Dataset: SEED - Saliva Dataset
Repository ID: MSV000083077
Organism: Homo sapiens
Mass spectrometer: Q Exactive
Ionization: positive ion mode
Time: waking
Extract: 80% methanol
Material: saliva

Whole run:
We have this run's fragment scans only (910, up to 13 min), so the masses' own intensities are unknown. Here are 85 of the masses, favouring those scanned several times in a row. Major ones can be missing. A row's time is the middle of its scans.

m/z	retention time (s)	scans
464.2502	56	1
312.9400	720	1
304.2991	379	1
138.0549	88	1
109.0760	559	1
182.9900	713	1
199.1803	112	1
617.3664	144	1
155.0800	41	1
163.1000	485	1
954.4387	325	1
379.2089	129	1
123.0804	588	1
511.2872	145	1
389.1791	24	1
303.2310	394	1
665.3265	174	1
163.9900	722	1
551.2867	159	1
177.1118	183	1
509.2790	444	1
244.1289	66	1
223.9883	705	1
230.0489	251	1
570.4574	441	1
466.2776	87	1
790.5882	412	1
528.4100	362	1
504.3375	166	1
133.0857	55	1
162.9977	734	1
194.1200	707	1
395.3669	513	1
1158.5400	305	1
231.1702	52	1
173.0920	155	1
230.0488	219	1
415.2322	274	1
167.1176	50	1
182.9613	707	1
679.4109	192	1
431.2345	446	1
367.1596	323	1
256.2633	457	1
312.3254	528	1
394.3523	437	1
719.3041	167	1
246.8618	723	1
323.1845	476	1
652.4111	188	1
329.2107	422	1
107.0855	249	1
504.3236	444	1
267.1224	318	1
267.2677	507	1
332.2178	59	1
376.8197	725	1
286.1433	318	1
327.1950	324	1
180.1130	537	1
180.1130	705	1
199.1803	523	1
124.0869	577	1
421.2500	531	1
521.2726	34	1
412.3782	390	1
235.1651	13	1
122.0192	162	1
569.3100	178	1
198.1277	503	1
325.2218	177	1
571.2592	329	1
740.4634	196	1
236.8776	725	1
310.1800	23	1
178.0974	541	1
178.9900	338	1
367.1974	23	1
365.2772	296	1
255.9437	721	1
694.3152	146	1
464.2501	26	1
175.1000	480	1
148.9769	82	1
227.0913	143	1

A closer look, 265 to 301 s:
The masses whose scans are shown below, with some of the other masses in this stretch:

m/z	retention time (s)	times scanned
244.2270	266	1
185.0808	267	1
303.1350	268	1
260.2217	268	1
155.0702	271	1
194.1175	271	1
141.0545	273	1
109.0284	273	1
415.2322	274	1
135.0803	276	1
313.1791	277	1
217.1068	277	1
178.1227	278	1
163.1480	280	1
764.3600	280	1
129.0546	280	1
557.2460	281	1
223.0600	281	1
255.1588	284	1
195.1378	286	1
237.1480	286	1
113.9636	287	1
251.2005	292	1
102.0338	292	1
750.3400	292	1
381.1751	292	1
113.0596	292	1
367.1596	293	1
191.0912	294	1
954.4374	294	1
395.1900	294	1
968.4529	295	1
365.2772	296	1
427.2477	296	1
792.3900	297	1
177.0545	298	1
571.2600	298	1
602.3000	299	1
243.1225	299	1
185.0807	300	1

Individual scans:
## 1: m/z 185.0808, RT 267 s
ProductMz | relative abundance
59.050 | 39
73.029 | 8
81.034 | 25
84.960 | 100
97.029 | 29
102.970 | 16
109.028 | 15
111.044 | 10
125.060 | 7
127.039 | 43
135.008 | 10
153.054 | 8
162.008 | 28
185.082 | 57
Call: Ion formula C9H13O4+; adduct and structure open.

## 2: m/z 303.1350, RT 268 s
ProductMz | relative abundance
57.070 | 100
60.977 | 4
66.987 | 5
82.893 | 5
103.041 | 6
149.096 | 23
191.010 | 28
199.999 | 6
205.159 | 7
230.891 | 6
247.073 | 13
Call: Best ion formula, uncertain: C14H24O5P+. Estimated probability 0.65.
Candidates for C14H23O5P [M+H]+, with the chance of each:
  0.19 (3,5-ditert-butyl-4-hydroxyphenyl) dihydrogen phosphate, CC(C)(C)c1cc(OP(=O)(O)O)cc(C(C)(C)C)c1O
  0.04 CC(C)(C)c1cc(OP(=O)(O)O)c(C(C)(C)C)cc1O (in silico)
  0.77 not listed
Assigned peaks:
  57.070 C4H9+
  149.096 C10H13O+
  191.010 C6H8O5P+
  205.159 C14H21O+
  247.073 C10H16O5P+

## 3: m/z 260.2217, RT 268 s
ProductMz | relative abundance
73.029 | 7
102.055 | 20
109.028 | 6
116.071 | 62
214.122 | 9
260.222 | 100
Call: [M+H]+ of C14H29NO3; a weak lead is CCCCCCCCCCNC(C(=O)O)C(C)O or something close to it. Estimated probability 0.60.
Assigned peaks:
  73.029 C3H5O2+
  102.055 C4H8NO2+
  116.071 C5H10NO2+
  260.222 precursor

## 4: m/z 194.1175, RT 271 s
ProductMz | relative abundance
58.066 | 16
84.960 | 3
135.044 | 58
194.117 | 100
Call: [M]+ of C11H16NO2; best candidate, uncertain: (4-carboxyphenyl)methyl-trimethylazanium, C[N+](C)(C)Cc1ccc(C(=O)O)cc1. Estimated probability 0.57.
Candidates for C11H16NO2 [M]+, with the chance of each:
  0.57 (4-carboxyphenyl)methyl-trimethylazanium, C[N+](C)(C)Cc1ccc(C(=O)O)cc1
  0.06 (3-carboxyphenyl)methyl-trimethylazanium, C[N+](C)(C)Cc1cccc(C(=O)O)c1
  0.37 not listed
Assigned peaks:
  58.066 C3H8N+
  135.044 C8H7O2+
  194.117 precursor

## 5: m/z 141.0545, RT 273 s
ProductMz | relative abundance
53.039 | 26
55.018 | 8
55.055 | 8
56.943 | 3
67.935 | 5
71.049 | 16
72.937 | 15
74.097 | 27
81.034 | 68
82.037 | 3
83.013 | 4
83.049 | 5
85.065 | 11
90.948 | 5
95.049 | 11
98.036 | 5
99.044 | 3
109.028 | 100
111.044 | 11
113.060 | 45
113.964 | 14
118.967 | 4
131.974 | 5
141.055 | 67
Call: Ion C7H9O3+, likely [M+H]+ of C7H8O3; structure open. Estimated probability 0.82.
Assigned peaks:
  53.039 C4H5+
  55.018 C3H3O+
  55.055 C4H7+
  71.049 C4H7O+
  81.034 C5H5O+
  83.049 C5H7O+
  85.065 C5H9O+
  95.049 C6H7O+
  109.028 C6H5O2+
  111.044 C6H7O2+
  113.060 C6H9O2+
  141.055 precursor

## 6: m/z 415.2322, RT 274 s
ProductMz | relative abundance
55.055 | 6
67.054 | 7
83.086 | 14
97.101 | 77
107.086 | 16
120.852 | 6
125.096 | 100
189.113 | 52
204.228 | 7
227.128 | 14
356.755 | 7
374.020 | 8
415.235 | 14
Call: Ion formula C21H35O8+; adduct and structure open. A better scan would help confirm this. Estimated probability 0.92.
Assigned peaks:
  55.055 C4H7+
  67.054 C5H7+
  83.086 C6H11+
  97.101 C7H13+
  107.086 C8H11+
  125.096 C8H13O+
  189.113 C9H17O4+
  227.128 C12H19O4+
  415.235 precursor

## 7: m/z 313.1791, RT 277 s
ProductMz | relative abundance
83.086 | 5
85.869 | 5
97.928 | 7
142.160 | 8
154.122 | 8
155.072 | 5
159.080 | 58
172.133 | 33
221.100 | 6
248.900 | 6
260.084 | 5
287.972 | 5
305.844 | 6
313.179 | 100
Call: Ion formula C20H25O3+; adduct and structure open. A better scan would help confirm this.

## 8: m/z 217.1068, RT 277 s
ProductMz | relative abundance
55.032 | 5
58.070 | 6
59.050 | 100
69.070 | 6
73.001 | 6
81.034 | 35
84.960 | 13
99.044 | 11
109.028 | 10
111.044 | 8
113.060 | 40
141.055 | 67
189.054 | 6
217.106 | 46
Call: Ion C10H17O5+, likely [M+H]+ of C10H16O5; structure open. A better scan would help confirm this. Estimated probability 0.77.
Assigned peaks:
  59.050 C3H7O+
  69.070 C5H9+
  81.034 C5H5O+
  99.044 C5H7O2+
  109.028 C6H5O2+
  111.044 C6H7O2+
  113.060 C6H9O2+
  141.055 C7H9O3+
  217.106 precursor

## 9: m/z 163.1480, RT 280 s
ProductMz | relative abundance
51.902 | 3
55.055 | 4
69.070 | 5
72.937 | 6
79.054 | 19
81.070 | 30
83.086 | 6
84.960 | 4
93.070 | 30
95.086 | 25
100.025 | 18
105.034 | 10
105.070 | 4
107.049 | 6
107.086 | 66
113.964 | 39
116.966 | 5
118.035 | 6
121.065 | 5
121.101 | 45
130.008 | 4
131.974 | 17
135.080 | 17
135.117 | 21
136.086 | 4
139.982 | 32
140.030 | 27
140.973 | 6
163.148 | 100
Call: Ion formula C12H19+; adduct and structure open. Estimated probability 0.99.
Assigned peaks:
  55.055 C4H7+
  69.070 C5H9+
  79.054 C6H7+
  81.070 C6H9+
  83.086 C6H11+
  93.070 C7H9+
  95.086 C7H11+
  105.070 C8H9+
  107.086 C8H11+
  121.101 C9H13+
  135.117 C10H15+
  163.148 precursor

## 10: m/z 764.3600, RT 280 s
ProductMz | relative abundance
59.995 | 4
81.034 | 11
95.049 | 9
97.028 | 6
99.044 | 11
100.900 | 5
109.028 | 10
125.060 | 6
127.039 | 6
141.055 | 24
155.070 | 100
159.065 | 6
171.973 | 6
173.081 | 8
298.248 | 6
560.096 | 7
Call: By mass alone: 155.070 C8H11O3+, 141.055 C7H9O3+, 127.039 C6H7O3+, 125.060 C7H9O2+, 109.028 C6H5O2+, 99.044 C5H7O2+, 97.028 C5H5O2+, 95.049 C6H7O+, 81.034 C5H5O+. No confident formula. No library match.

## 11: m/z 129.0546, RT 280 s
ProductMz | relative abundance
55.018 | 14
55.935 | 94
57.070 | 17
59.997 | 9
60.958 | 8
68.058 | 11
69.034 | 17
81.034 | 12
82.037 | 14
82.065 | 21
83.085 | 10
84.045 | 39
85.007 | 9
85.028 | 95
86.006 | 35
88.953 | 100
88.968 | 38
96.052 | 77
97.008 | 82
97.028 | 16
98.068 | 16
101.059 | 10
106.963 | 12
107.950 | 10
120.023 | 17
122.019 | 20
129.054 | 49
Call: Best ion formula, uncertain: C6H9O3+. Some main peaks are unassigned, so the spectrum may be mixed.

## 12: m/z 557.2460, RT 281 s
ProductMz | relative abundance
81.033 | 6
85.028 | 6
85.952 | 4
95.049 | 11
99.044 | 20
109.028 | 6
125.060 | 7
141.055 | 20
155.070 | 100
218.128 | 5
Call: Best ion formula, uncertain: C23H41O15+. Estimated probability 0.84.
Assigned peaks:
  81.033 C5H5O+
  85.028 C4H5O2+
  95.049 C6H7O+
  99.044 C5H7O2+
  109.028 C6H5O2+
  125.060 C7H9O2+
  141.055 C7H9O3+
  155.070 C8H11O3+

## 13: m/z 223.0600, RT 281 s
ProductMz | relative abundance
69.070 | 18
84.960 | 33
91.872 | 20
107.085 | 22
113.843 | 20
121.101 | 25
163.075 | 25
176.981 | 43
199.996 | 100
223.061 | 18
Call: By mass alone: 69.070 C5H9+. No confident formula. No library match.

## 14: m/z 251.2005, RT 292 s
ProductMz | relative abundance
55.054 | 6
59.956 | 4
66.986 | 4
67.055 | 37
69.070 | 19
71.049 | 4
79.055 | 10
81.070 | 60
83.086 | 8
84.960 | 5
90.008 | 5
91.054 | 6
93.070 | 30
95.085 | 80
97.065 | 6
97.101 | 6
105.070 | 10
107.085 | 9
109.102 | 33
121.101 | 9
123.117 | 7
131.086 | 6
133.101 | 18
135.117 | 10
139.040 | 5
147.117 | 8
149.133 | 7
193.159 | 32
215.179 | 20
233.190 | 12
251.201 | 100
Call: Ion formula C16H27O2+; adduct and structure open. Estimated probability 1.00. Likely class: Fatty Acyls.
Assigned peaks:
  55.054 C4H7+
  67.055 C5H7+
  69.070 C5H9+
  71.049 C4H7O+
  79.055 C6H7+
  81.070 C6H9+
  83.086 C6H11+
  91.054 C7H7+
  93.070 C7H9+
  95.085 C7H11+
  97.065 C6H9O+
  97.101 C7H13+
  105.070 C8H9+
  107.085 C8H11+
  109.102 C8H13+
  121.101 C9H13+
  123.117 C9H15+
  131.086 C10H11+
  133.101 C10H13+
  135.117 C10H15+
  147.117 C11H15+
  149.133 C11H17+
  193.159 C13H21O+
  215.179 C16H23+
  233.190 C16H25O+
  251.201 precursor

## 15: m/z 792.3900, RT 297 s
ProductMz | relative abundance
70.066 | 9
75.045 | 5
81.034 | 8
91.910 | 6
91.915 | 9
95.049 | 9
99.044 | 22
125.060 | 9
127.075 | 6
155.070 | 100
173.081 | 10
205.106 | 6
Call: By mass alone: 173.081 C8H13O4+, 155.070 C8H11O3+, 127.075 C7H11O2+, 125.060 C7H9O2+, 99.044 C5H7O2+, 95.049 C6H7O+, 81.034 C5H5O+, 75.045 C3H7O2+, 70.066 C4H8N+. No confident formula. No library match.

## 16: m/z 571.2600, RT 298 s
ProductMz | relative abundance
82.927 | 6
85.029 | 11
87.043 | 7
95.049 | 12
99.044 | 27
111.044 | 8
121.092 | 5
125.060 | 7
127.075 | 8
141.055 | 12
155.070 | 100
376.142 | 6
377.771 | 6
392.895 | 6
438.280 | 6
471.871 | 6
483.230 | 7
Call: Ion C24H43O15+, likely [M+H]+ of C24H42O15; structure open. Estimated probability 0.72.
Candidates for C24H44O16 [M+H-H2O]+, with the chance of each:
  0.14 COCC1OC(OC2C(COC)OC(OC3C(COC)OC(O)C(OC)C3O)C(OC)C2O)C(OC)C(O)C1O
  0.06 COCC1OC(OC2C(COC)OC(OC3C(COC)OC(O)C(O)C3OC)C(O)C2OC)C(O)C(OC)C1O
  0.04 COC1C(O)OC(CO)C(OC2OC(CO)C(OC3OC(CO)C(O)C(OC)C3OC)C(OC)C2OC)C1OC
  0.76 not listed
Assigned peaks:
  85.029 C4H5O2+
  87.043 C4H7O2+
  95.049 C6H7O+
  99.044 C5H7O2+
  111.044 C6H7O2+
  125.060 C7H9O2+
  127.075 C7H11O2+
  141.055 C7H9O3+
  155.070 C8H11O3+

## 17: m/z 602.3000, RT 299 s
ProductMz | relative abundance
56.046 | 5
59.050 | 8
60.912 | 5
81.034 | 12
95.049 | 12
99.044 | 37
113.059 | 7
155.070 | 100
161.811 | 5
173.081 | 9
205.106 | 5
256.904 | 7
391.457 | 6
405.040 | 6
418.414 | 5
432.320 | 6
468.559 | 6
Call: Ion C25H48NO15+, likely [M+NH4]+ of C25H44O15; structure open. A better scan would help confirm this. Estimated probability 0.71.
Assigned peaks:
  59.050 C3H7O+
  81.034 C5H5O+
  95.049 C6H7O+
  99.044 C5H7O2+
  113.059 C6H9O2+
  155.070 C8H11O3+
  173.081 C8H13O4+
  205.106 C9H17O5+

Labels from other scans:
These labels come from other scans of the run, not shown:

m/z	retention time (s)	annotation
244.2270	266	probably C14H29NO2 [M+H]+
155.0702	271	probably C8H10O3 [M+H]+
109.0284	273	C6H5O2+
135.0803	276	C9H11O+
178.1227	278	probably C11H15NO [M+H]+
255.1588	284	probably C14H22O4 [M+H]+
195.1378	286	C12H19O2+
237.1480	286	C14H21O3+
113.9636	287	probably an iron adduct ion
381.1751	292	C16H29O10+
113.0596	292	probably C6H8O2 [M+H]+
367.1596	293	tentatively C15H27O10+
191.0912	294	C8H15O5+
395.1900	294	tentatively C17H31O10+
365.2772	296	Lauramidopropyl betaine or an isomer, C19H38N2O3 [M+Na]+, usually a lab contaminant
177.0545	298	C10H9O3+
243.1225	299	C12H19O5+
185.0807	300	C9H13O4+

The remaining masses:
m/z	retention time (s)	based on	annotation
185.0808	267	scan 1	probably C9H13O4+
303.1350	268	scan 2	tentatively C14H24O5P+
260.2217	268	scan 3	tentatively CCCCCCCCCCNC(C(=O)O)C(C)O or an isomer, C14H29NO3 [M+H]+
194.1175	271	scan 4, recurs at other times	tentatively (4-carboxyphenyl)methyl-trimethylazanium, C11H16NO2 [M]+, usually a lab contaminant (perhaps background, or a peak's tail)
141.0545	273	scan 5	probably C7H8O3 [M+H]+
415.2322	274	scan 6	probably C21H35O8+
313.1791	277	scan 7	probably C20H25O3+
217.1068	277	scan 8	probably C10H16O5 [M+H]+
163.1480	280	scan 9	C12H19+
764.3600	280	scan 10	not assigned
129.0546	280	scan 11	tentatively C6H9O3+ (the spectrum may be mixed)
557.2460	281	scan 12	tentatively C23H41O15+
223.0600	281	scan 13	not assigned
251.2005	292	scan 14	C16H27O2+
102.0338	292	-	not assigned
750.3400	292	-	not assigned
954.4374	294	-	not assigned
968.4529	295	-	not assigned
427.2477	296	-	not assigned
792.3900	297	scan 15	not assigned
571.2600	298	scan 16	probably C24H42O15 [M+H]+
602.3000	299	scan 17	probably C25H44O15 [M+NH4]+